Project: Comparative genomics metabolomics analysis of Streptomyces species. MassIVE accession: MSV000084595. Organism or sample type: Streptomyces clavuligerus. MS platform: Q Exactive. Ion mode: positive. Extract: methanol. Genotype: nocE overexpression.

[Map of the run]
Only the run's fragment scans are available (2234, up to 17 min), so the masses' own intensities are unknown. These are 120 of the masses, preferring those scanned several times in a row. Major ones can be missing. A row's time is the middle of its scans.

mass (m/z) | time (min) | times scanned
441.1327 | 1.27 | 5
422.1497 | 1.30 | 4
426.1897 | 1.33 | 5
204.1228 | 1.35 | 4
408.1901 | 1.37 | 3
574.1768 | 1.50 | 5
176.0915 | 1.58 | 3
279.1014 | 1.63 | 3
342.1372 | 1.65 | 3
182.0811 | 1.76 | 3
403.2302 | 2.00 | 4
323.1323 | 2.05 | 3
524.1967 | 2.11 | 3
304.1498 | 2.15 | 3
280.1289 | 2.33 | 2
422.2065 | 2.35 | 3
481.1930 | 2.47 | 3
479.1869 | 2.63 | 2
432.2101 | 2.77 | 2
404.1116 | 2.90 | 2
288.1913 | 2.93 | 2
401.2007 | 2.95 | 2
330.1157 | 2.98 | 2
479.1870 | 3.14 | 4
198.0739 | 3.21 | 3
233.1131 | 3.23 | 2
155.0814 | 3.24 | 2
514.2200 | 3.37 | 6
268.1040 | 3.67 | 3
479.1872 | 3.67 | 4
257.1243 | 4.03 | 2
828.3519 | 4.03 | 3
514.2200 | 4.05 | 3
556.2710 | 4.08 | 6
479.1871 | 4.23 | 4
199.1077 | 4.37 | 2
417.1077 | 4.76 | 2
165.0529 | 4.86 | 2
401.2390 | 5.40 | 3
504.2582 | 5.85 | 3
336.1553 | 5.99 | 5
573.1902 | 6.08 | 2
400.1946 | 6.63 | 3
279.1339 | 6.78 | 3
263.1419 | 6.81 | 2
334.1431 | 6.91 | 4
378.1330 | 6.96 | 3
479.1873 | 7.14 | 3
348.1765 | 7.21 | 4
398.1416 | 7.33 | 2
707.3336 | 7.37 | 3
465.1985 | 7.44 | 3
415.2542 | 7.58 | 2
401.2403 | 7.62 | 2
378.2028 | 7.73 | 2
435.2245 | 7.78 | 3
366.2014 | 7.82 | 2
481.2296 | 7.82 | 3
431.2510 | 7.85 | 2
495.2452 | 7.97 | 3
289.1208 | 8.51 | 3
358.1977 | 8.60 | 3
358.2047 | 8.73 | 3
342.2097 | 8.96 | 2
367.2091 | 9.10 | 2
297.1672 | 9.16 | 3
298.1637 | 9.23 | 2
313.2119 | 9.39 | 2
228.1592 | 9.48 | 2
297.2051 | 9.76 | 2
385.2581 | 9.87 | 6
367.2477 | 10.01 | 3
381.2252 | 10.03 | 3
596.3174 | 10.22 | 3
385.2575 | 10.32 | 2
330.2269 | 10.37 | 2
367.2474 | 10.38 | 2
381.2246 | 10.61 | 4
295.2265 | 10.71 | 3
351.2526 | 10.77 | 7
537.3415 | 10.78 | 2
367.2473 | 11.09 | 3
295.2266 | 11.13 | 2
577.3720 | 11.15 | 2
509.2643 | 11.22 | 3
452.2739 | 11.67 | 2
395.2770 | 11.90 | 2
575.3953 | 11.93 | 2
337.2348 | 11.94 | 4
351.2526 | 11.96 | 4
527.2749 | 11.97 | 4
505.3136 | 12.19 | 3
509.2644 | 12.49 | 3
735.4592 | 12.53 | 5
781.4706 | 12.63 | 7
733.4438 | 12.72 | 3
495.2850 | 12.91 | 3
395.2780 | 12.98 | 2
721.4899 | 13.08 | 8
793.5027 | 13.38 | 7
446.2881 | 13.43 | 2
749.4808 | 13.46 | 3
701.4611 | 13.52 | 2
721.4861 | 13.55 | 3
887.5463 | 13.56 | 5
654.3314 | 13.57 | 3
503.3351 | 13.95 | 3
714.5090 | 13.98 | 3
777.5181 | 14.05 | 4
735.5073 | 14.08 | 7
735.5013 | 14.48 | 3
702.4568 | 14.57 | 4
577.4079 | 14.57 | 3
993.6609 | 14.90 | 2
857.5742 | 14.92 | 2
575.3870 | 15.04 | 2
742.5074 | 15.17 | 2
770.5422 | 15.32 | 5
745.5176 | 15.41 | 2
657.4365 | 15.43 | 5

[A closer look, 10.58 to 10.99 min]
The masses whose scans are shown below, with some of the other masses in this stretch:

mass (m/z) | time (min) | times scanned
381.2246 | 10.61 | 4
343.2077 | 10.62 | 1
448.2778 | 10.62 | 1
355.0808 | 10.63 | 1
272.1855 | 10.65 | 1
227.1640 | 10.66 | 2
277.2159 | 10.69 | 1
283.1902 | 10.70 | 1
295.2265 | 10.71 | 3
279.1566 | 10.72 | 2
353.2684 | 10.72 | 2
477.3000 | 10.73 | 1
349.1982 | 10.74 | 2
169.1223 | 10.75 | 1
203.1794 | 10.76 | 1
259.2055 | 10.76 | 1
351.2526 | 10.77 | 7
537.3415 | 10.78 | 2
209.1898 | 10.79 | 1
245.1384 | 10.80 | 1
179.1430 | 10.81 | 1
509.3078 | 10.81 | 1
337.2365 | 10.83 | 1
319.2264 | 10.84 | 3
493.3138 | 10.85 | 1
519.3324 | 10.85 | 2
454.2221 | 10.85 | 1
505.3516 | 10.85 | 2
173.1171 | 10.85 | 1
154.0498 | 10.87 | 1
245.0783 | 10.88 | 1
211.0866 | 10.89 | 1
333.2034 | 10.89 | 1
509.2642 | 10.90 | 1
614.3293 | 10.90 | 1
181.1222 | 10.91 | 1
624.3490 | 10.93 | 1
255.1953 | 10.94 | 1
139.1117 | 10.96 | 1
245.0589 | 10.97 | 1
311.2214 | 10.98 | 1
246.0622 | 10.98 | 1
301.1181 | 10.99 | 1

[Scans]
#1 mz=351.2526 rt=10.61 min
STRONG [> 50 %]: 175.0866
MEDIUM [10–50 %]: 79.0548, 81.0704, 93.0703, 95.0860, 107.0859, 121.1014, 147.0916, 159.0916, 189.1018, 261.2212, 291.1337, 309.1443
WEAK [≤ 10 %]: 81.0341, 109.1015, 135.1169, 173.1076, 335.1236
Ion formula C21H35O4+; adduct and structure open. A better scan would help confirm this. Much of the strong signal is not assigned to this ion.

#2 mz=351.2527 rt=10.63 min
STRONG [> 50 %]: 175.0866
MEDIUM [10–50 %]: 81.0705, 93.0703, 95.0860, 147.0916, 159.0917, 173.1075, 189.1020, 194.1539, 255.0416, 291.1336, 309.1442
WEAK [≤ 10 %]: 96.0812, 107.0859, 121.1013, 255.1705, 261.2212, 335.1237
Ion formula C21H35O4+; adduct and structure open. A better scan would help confirm this. Much of the strong signal is not assigned to this ion.

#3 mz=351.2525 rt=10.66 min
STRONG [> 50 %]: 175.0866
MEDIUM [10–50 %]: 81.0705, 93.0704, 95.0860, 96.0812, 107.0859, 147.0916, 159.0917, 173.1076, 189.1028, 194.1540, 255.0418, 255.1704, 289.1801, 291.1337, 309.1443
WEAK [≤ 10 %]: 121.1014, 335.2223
Ion formula C21H35O4+; adduct and structure open. A better scan would help confirm this. Much of the strong signal is not assigned to this ion.

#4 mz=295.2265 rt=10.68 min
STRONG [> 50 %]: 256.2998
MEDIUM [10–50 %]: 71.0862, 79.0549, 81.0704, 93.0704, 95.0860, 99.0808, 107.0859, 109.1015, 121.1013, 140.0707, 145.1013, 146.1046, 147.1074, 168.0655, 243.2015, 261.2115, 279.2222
Ion C18H31O3+, likely [M+H]+ of C18H30O3; structure open. Much of the strong signal is not assigned to this ion.

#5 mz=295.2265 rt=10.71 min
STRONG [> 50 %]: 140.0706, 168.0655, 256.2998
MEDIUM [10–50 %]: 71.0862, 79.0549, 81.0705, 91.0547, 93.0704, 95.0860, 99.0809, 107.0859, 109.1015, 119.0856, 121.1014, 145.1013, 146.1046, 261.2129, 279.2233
Ion C18H31O3+, likely [M+H]+ of C18H30O3; structure open. Much of the strong signal is not assigned to this ion.

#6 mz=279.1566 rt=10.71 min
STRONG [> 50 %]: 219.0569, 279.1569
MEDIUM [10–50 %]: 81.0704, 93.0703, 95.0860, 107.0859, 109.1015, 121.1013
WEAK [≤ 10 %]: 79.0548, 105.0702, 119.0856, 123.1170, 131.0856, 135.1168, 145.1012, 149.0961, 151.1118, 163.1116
Ion formula C14H24NaO4+; adduct and structure open. Confidence 0.93.
Fragment ions: 79.0548 C6H7+; 81.0704 C6H9+ loss of C8H15NaO4; 93.0703 C7H9+ loss of C7H15NaO4; 95.0860 C7H11+ loss of C7H13NaO4; 105.0702 C8H9+; 107.0859 C8H11+ loss of C6H13NaO4; 109.1015 C8H13+ loss of C6H11NaO4; 119.0856 C9H11+; 121.1013 C9H13+ loss of C5H11NaO4; 123.1170 C9H15+ loss of C5H9NaO4; 131.0856 C10H11+; 135.1168 C10H15+ loss of C4H9NaO4; 145.1012 C11H13+; 149.0961 C10H13O+; 151.1118 C10H15O+ loss of C4H9NaO3; 163.1116 C11H15O+; 279.1569 C14H24NaO4+ (precursor)

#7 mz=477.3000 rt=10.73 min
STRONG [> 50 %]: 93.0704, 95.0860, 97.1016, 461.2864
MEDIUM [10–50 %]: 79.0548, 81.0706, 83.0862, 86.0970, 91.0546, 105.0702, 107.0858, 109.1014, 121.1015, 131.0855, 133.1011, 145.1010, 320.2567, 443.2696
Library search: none. No formula scored well. By mass alone: 145.1010 C11H13+, 133.1011 C10H13+, 131.0855 C10H11+, 121.1015 C9H13+, 109.1014 C8H13+, 107.0858 C8H11+, 105.0702 C8H9+, 97.1016 C7H13+, 95.0860 C7H11+, 93.0704 C7H9+, 91.0546 C7H7+, 86.0970 C5H12N+, 83.0862 C6H11+, 81.0706 C6H9+, 79.0548 C6H7+.

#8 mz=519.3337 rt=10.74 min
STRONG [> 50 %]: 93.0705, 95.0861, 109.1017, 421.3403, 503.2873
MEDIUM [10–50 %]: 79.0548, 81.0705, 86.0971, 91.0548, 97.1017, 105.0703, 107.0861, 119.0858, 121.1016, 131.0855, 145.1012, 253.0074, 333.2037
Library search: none. No formula scored well. By mass alone: 145.1012 C11H13+, 131.0855 C10H11+, 121.1016 C9H13+, 119.0858 C9H11+, 109.1017 C8H13+, 107.0861 C8H11+, 105.0703 C8H9+, 97.1017 C7H13+, 95.0861 C7H11+, 93.0705 C7H9+, 91.0548 C7H7+, 86.0971 C5H12N+, 81.0705 C6H9+, 79.0548 C6H7+.

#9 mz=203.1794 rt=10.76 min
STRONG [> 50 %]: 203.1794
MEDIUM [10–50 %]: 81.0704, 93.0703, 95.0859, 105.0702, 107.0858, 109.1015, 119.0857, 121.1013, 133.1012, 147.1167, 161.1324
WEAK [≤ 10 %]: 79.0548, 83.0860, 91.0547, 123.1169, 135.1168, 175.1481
Ion formula C15H23+; adduct and structure open. Confidence 1.00.
Fragment ions: 79.0548 C6H7+ loss of C9H16; 81.0704 C6H9+ loss of C9H14; 91.0547 C7H7+ loss of C8H16; 93.0703 C7H9+ loss of C8H14; 95.0859 C7H11+ loss of C8H12; 105.0702 C8H9+ loss of C7H14; 107.0858 C8H11+ loss of C7H12; 109.1015 C8H13+ loss of C7H10; 119.0857 C9H11+ loss of C6H12; 121.1013 C9H13+ loss of C6H10; 123.1169 C9H15+ loss of C6H8; 133.1012 C10H13+ loss of C5H10; 135.1168 C10H15+ loss of C5H8; 147.1167 C11H15+ loss of C4H8; 161.1324 C12H17+ loss of C3H6; 175.1481 C13H19+ loss of C2H4; 203.1794 C15H23+ (precursor)

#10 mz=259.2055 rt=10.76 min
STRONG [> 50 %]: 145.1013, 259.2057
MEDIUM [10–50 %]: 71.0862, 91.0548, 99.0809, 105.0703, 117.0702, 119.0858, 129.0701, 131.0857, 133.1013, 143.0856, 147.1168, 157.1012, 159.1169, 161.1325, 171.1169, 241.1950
Ion formula C18H27O+; adduct and structure open. Confidence 1.00.
Fragment ions: 71.0862 C5H11+ loss of C13H16O; 91.0548 C7H7+ loss of C11H20O; 99.0809 C6H11O+ loss of C12H16; 105.0703 C8H9+ loss of C10H18O; 117.0702 C9H9+ loss of C9H18O; 119.0858 C9H11+ loss of C9H16O; 129.0701 C10H9+ loss of C8H18O; 131.0857 C10H11+ loss of C8H16O; 133.1013 C10H13+ loss of C8H14O; 143.0856 C11H11+ loss of C7H16O; 145.1013 C11H13+ loss of C7H14O; 147.1168 C11H15+ loss of C7H12O; 157.1012 C12H13+ loss of C6H14O; 159.1169 C12H15+ loss of C6H12O; 161.1325 C12H17+ loss of C6H10O; 171.1169 C13H15+ loss of C5H12O; 241.1950 C18H25+ loss of H2O; 259.2057 C18H27O+ (precursor)

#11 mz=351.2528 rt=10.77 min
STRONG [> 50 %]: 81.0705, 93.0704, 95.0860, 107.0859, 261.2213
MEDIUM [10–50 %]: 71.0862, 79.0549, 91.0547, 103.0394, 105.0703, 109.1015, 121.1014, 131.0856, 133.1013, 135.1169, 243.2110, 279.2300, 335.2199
Ion formula C21H35O4+; adduct and structure open. Confidence 1.00.
Fragment ions: 71.0862 C5H11+; 79.0549 C6H7+; 81.0705 C6H9+; 91.0547 C7H7+; 93.0704 C7H9+; 95.0860 C7H11+; 103.0394 C4H7O3+; 105.0703 C8H9+; 107.0859 C8H11+; 109.1015 C8H13+; 121.1014 C9H13+; 131.0856 C10H11+; 133.1013 C10H13+; 135.1169 C10H15+; 243.2110 C18H27+ loss of C3H8O4; 261.2213 C18H29O+ loss of C3H6O3

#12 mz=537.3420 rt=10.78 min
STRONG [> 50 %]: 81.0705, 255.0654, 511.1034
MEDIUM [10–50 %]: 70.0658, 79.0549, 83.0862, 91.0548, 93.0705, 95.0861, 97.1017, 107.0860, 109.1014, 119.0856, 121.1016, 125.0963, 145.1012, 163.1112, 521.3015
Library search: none. No formula scored well. By mass alone: 145.1012 C11H13+, 125.0963 C8H13O+, 121.1016 C9H13+, 119.0856 C9H11+, 109.1014 C8H13+, 107.0860 C8H11+, 97.1017 C7H13+, 95.0861 C7H11+, 93.0705 C7H9+, 91.0548 C7H7+, 83.0862 C6H11+, 81.0705 C6H9+, 79.0549 C6H7+, 70.0658 C4H8N+.

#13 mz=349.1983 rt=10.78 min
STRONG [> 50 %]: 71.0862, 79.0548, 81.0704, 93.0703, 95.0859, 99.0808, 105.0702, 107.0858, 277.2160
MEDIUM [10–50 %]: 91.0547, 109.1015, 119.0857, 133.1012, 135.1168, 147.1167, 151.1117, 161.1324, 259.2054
Ion C18H30NaO5+, likely [M+Na]+ of C18H30O5; structure open. A better scan would help confirm this. Confidence 0.92.
Fragment ions: 71.0862 C5H11+; 79.0548 C6H7+; 81.0704 C6H9+; 91.0547 C7H7+; 93.0703 C7H9+; 95.0859 C7H11+; 99.0808 C6H11O+; 105.0702 C8H9+; 107.0858 C8H11+; 109.1015 C8H13+; 119.0857 C9H11+; 133.1012 C10H13+; 135.1168 C10H15+; 147.1167 C11H15+; 151.1117 C10H15O+ loss of C8H15NaO4; 161.1324 C12H17+ loss of C6H13NaO5

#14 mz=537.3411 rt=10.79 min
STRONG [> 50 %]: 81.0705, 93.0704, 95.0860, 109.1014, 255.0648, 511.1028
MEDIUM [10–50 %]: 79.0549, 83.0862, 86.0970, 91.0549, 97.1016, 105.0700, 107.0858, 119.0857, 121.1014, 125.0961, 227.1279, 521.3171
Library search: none. No formula scored well. By mass alone: 125.0961 C8H13O+, 121.1014 C9H13+, 119.0857 C9H11+, 109.1014 C8H13+, 107.0858 C8H11+, 105.0700 C8H9+, 97.1016 C7H13+, 95.0860 C7H11+, 93.0704 C7H9+, 91.0549 C7H7+, 86.0970 C5H12N+, 83.0862 C6H11+, 81.0705 C6H9+, 79.0549 C6H7+.

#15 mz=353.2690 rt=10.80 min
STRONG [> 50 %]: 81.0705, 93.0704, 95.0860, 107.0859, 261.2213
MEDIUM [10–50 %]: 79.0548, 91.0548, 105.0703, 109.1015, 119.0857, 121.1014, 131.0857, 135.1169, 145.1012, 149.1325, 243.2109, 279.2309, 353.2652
Lipid MG 18:3 (C21H36O4, [M+H]+); chains and positions are not fixed. Confidence 0.90.
Fragment ions: 79.0548 C6H7+; 81.0705 C6H9+; 91.0548 C7H7+; 93.0704 C7H9+; 95.0860 C7H11+; 105.0703 C8H9+; 107.0859 C8H11+; 109.1015 C8H13+; 119.0857 C9H11+; 121.1014 C9H13+; 131.0857 C10H11+; 135.1169 C10H15+; 145.1012 C11H13+; 149.1325 C11H17+; 243.2109 C18H27+; 261.2213 C18H29O+ loss of C3H8O3; 353.2652 C21H37O4+ (precursor)

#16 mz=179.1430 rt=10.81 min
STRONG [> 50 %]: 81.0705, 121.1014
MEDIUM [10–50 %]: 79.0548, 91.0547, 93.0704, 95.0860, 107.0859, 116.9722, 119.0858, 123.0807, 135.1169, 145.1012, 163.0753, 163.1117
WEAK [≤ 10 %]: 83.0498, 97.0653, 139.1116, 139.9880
Ion formula C12H19O+; adduct and structure open. Confidence 1.00.
Fragment ions: 79.0548 C6H7+ loss of C6H12O; 81.0705 C6H9+ loss of C6H10O; 83.0498 C5H7O+ loss of C7H12; 91.0547 C7H7+ loss of C5H12O; 93.0704 C7H9+ loss of C5H10O; 95.0860 C7H11+ loss of C5H8O; 97.0653 C6H9O+ loss of C6H10; 107.0859 C8H11+ loss of C4H8O; 119.0858 C9H11+ loss of C3H8O; 121.1014 C9H13+ loss of C3H6O; 123.0807 C8H11O+ loss of C4H8; 135.1169 C10H15+ loss of C2H4O; 139.1116 C9H15O+ loss of C3H4; 145.1012 C11H13+; 163.1117 C11H15O+ loss of CH4

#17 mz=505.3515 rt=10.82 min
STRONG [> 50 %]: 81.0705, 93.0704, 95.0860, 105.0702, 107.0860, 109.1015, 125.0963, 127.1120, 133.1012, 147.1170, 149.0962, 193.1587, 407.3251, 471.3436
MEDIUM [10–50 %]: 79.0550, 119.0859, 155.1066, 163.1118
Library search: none. No formula scored well. By mass alone: 163.1118 C11H15O+, 155.1066 C9H15O2+, 149.0962 C10H13O+, 147.1170 C11H15+, 133.1012 C10H13+, 127.1120 C8H15O+, 125.0963 C8H13O+, 119.0859 C9H11+, 109.1015 C8H13+, 107.0860 C8H11+, 105.0702 C8H9+, 95.0860 C7H11+, 93.0704 C7H9+, 81.0705 C6H9+, 79.0550 C6H7+.

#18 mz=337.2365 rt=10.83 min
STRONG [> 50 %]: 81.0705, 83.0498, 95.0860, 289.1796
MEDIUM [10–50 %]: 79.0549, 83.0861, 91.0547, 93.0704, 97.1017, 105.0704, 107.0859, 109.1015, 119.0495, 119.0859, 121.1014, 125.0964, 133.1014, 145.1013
Ion C20H33O4+, likely [M+H]+ of C20H32O4; structure open. Confidence 0.87.
Fragment ions: 79.0549 C6H7+; 81.0705 C6H9+; 83.0498 C5H7O+; 83.0861 C6H11+; 91.0547 C7H7+; 93.0704 C7H9+; 95.0860 C7H11+; 97.1017 C7H13+; 105.0704 C8H9+; 107.0859 C8H11+; 109.1015 C8H13+; 119.0495 C8H7O+; 119.0859 C9H11+; 121.1014 C9H13+; 125.0964 C8H13O+; 133.1014 C10H13+; 145.1013 C11H13+ loss of C9H20O4; 289.1796 C18H25O3+

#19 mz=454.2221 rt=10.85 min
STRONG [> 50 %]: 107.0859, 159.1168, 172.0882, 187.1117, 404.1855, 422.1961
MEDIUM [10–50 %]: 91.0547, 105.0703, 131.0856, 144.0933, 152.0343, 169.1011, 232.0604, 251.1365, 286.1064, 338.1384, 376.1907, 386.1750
Ion formula C26H32NO6+; adduct and structure open. Confidence 0.94.
Fragment ions: 91.0547 C7H7+; 105.0703 C8H9+; 107.0859 C8H11+; 131.0856 C10H11+; 144.0933 C11H12+•; 152.0343 C7H6NO3+; 159.1168 C12H15+; 169.1011 C13H13+; 172.0882 C12H12O+•; 187.1117 C13H15O+; 232.0604 C12H10NO4+; 338.1384 C20H20NO4+ loss of C6H12O2; 376.1907 C24H26NO3+ loss of C2H6O3; 386.1750 C25H24NO3+; 404.1855 C25H26NO4+; 422.1961 C25H28NO5+ loss of CH4O

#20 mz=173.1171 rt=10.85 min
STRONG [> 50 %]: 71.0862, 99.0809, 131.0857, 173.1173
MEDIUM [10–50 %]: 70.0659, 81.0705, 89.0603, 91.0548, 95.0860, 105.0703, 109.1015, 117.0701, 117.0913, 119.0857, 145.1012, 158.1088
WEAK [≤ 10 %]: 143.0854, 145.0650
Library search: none. No formula scored well. Losses from the precursor: 3 H2O to 119.0857, CH2O2 + H2O to 109.1015. By mass alone: 117.0913 C6H13O2+, 109.1015 C8H13+, 99.0809 C6H11O+, 95.0860 C7H11+, 89.0603 C4H9O2+, 81.0705 C6H9+, 71.0862 C5H11+.

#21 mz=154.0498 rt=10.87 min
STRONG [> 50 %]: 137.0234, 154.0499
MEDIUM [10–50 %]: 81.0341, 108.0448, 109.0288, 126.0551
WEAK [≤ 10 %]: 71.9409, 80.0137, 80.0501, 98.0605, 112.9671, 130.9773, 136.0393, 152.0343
Ion C7H8NO3+, likely [M+H]+ of C7H7NO3; structure open. Confidence 0.76.
Fragment ions: 80.0501 C5H6N+ loss of C2H2O3; 81.0341 C5H5O+ loss of C2H3NO2; 98.0605 C5H8NO+ loss of C2O2; 108.0448 C6H6NO+ loss of CH2O2; 109.0288 C6H5O2+ loss of CH3NO; 126.0551 C6H8NO2+ loss of CO; 136.0393 C7H6NO2+ loss of H2O; 137.0234 C7H5O3+ loss of NH3; 154.0499 C7H8NO3+ (precursor)

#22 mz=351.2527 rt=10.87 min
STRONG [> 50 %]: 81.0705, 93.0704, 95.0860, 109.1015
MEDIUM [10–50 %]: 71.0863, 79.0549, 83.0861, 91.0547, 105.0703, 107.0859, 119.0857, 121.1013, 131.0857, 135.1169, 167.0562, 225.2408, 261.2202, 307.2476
Ion formula C21H35O4+; adduct and structure open. Confidence 1.00.
Fragment ions: 71.0863 C5H11+; 79.0549 C6H7+; 81.0705 C6H9+; 83.0861 C6H11+; 91.0547 C7H7+; 93.0704 C7H9+; 95.0860 C7H11+; 105.0703 C8H9+; 107.0859 C8H11+; 109.1015 C8H13+; 119.0857 C9H11+; 121.1013 C9H13+; 131.0857 C10H11+; 135.1169 C10H15+

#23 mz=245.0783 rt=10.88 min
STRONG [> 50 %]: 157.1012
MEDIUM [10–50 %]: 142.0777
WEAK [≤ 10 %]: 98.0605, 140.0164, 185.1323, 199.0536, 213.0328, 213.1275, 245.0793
Ion C12H14NaO4+, likely [M+Na]+ of C12H14O4; structure open. This ion alone may not settle the call. Confidence 0.93.
Fragment ions: 142.0777 C11H10+•; 245.0793 C12H14NaO4+ (precursor)

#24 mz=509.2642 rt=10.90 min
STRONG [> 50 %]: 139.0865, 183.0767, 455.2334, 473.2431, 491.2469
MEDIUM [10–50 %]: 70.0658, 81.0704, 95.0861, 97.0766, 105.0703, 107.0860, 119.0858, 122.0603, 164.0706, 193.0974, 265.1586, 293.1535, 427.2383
Ion C29H37N2O6+, likely [M+H]+ of C29H36N2O6; structure open. Confidence 0.97. Likely class: Prenol lipids.
Fragment ions: 70.0658 C4H8N+; 81.0704 C6H9+; 95.0861 C7H11+; 97.0766 C5H9N2+; 105.0703 C8H9+; 107.0860 C8H11+; 119.0858 C9H11+; 122.0603 C7H8NO+; 139.0865 C7H11N2O+; 164.0706 C9H10NO2+; 183.0767 C8H11N2O3+; 193.0974 C10H13N2O2+; 265.1586 C19H21O+; 293.1535 C20H21O2+; 427.2383 C28H31N2O2+; 455.2334 C29H31N2O3+ loss of 3 H2O; 473.2431 C29H33N2O4+ loss of 2 H2O

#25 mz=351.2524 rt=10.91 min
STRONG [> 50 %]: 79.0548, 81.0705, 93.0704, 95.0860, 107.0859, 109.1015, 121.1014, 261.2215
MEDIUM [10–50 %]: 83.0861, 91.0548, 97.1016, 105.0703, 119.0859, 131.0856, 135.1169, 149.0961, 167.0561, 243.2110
Level 4: C21H34O4 | [M+H]+.
Fragment ions: 79.0548 C6H7+; 81.0705 C6H9+; 83.0861 C6H11+; 91.0548 C7H7+; 93.0704 C7H9+; 95.0860 C7H11+; 97.1016 C7H13+; 105.0703 C8H9+; 107.0859 C8H11+; 109.1015 C8H13+; 119.0859 C9H11+; 121.1014 C9H13+; 131.0856 C10H11+; 135.1169 C10H15+; 149.0961 C10H13O+; 243.2110 C18H27+ loss of C3H8O4; 261.2215 C18H29O+ loss of C3H6O3

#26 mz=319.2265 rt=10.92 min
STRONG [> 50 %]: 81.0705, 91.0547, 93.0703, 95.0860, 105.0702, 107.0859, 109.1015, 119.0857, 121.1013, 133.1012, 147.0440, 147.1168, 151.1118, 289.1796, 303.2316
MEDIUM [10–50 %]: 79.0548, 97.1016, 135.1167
Ion C20H31O3+, likely [M+H]+ of C20H30O3; structure open. Confidence 0.85.
Fragment ions: 79.0548 C6H7+; 81.0705 C6H9+; 91.0547 C7H7+; 93.0703 C7H9+; 95.0860 C7H11+; 97.1016 C7H13+; 105.0702 C8H9+; 107.0859 C8H11+; 109.1015 C8H13+; 119.0857 C9H11+; 121.1013 C9H13+ loss of C11H18O3; 133.1012 C10H13+ loss of C10H18O3; 135.1167 C10H15+ loss of C10H16O3; 147.0440 C9H7O2+ loss of C11H24O; 147.1168 C11H15+ loss of C9H16O3; 151.1118 C10H15O+ loss of C10H16O2; 289.1796 C18H25O3+ loss of C2H6
Structure candidates for C20H30O3 [M+H]+, most likely first: 46% Steviol, C=C1CC23CCC4C(C)(C(=O)O)CCCC4(C)C2CCC1(O)C3; 5% 3beta-Hydroxykaur-16-en-19-oic acid, C=C1CC23CCC4C(C)(CCC(O)C4(C)C(=O)O)C2CCC1C3; 49% something else

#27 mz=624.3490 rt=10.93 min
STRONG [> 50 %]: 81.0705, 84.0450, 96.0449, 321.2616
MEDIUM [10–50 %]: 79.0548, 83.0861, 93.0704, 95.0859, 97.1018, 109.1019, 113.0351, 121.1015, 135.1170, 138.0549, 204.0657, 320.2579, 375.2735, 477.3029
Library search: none. Candidate ion formulas, none certain: C31H50N3O10+ 0.29. By mass alone: 138.0549 C7H8NO2+, 135.1170 C10H15+, 121.1015 C9H13+, 113.0351 C4H5N2O2+, 109.1019 C8H13+, 97.1018 C7H13+, 96.0449 C5H6NO+, 95.0859 C7H11+, 93.0704 C7H9+, 84.0450 C4H6NO+, 83.0861 C6H11+, 81.0705 C6H9+, 79.0548 C6H7+.

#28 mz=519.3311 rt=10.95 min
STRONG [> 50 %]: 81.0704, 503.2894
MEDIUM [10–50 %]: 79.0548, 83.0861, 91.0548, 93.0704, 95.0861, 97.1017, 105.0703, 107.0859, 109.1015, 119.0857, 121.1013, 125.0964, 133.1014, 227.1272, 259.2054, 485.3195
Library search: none. No formula scored well. By mass alone: 133.1014 C10H13+, 125.0964 C8H13O+, 121.1013 C9H13+, 119.0857 C9H11+, 109.1015 C8H13+, 107.0859 C8H11+, 105.0703 C8H9+, 97.1017 C7H13+, 95.0861 C7H11+, 93.0704 C7H9+, 91.0548 C7H7+, 83.0861 C6H11+, 81.0704 C6H9+, 79.0548 C6H7+.

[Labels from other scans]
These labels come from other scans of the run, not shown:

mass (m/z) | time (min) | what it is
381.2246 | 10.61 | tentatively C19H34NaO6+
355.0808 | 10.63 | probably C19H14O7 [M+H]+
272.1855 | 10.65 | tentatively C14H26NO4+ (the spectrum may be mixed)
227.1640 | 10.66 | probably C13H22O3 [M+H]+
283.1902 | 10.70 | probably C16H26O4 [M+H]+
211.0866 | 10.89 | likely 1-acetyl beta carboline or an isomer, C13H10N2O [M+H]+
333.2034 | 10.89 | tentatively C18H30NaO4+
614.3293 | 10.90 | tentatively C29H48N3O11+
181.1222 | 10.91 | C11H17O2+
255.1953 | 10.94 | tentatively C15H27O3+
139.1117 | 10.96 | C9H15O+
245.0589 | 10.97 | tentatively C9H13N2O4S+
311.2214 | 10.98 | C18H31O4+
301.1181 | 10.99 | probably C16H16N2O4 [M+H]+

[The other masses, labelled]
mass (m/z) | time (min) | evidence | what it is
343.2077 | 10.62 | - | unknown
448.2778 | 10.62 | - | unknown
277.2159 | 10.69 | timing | probably [M+H-H2O]+ of the molecule that gives 295.2265 (C18H30O3)
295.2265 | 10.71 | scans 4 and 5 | probably C18H30O3 [M+H]+ (the spectrum may be mixed)
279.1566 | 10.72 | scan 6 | C14H24NaO4+
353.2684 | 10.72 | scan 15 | MG 18:3, C21H36O4 [M+H]+
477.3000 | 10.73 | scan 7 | unknown
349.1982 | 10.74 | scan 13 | probably C18H30O5 [M+Na]+
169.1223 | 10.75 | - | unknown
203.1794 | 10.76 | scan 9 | C15H23+
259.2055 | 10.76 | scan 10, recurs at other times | C18H27O+ (perhaps background, or a peak's tail)
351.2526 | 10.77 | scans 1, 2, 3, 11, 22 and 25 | probably C21H34O4 [M+H]+
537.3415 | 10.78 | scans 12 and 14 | unknown
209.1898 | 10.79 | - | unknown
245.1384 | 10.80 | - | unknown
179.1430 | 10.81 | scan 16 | C12H19O+
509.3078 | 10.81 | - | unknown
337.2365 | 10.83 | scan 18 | probably C20H32O4 [M+H]+
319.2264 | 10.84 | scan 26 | probably C20H30O3 [M+H]+
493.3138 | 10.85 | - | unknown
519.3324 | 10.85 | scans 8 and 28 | unknown
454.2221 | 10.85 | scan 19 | C26H32NO6+
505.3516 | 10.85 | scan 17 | unknown
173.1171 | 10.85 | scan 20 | unknown
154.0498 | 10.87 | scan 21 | probably C7H7NO3 [M+H]+
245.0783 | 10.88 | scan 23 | probably C12H14O4 [M+Na]+
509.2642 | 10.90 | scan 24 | probably C29H36N2O6 [M+H]+
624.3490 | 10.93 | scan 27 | unknown
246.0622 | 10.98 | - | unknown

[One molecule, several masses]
- At 10.71 min, 2 masses probably come from one molecule, C18H30O3: 295.2265 [M+H]+ and 277.2159 [M+H-H2O]+.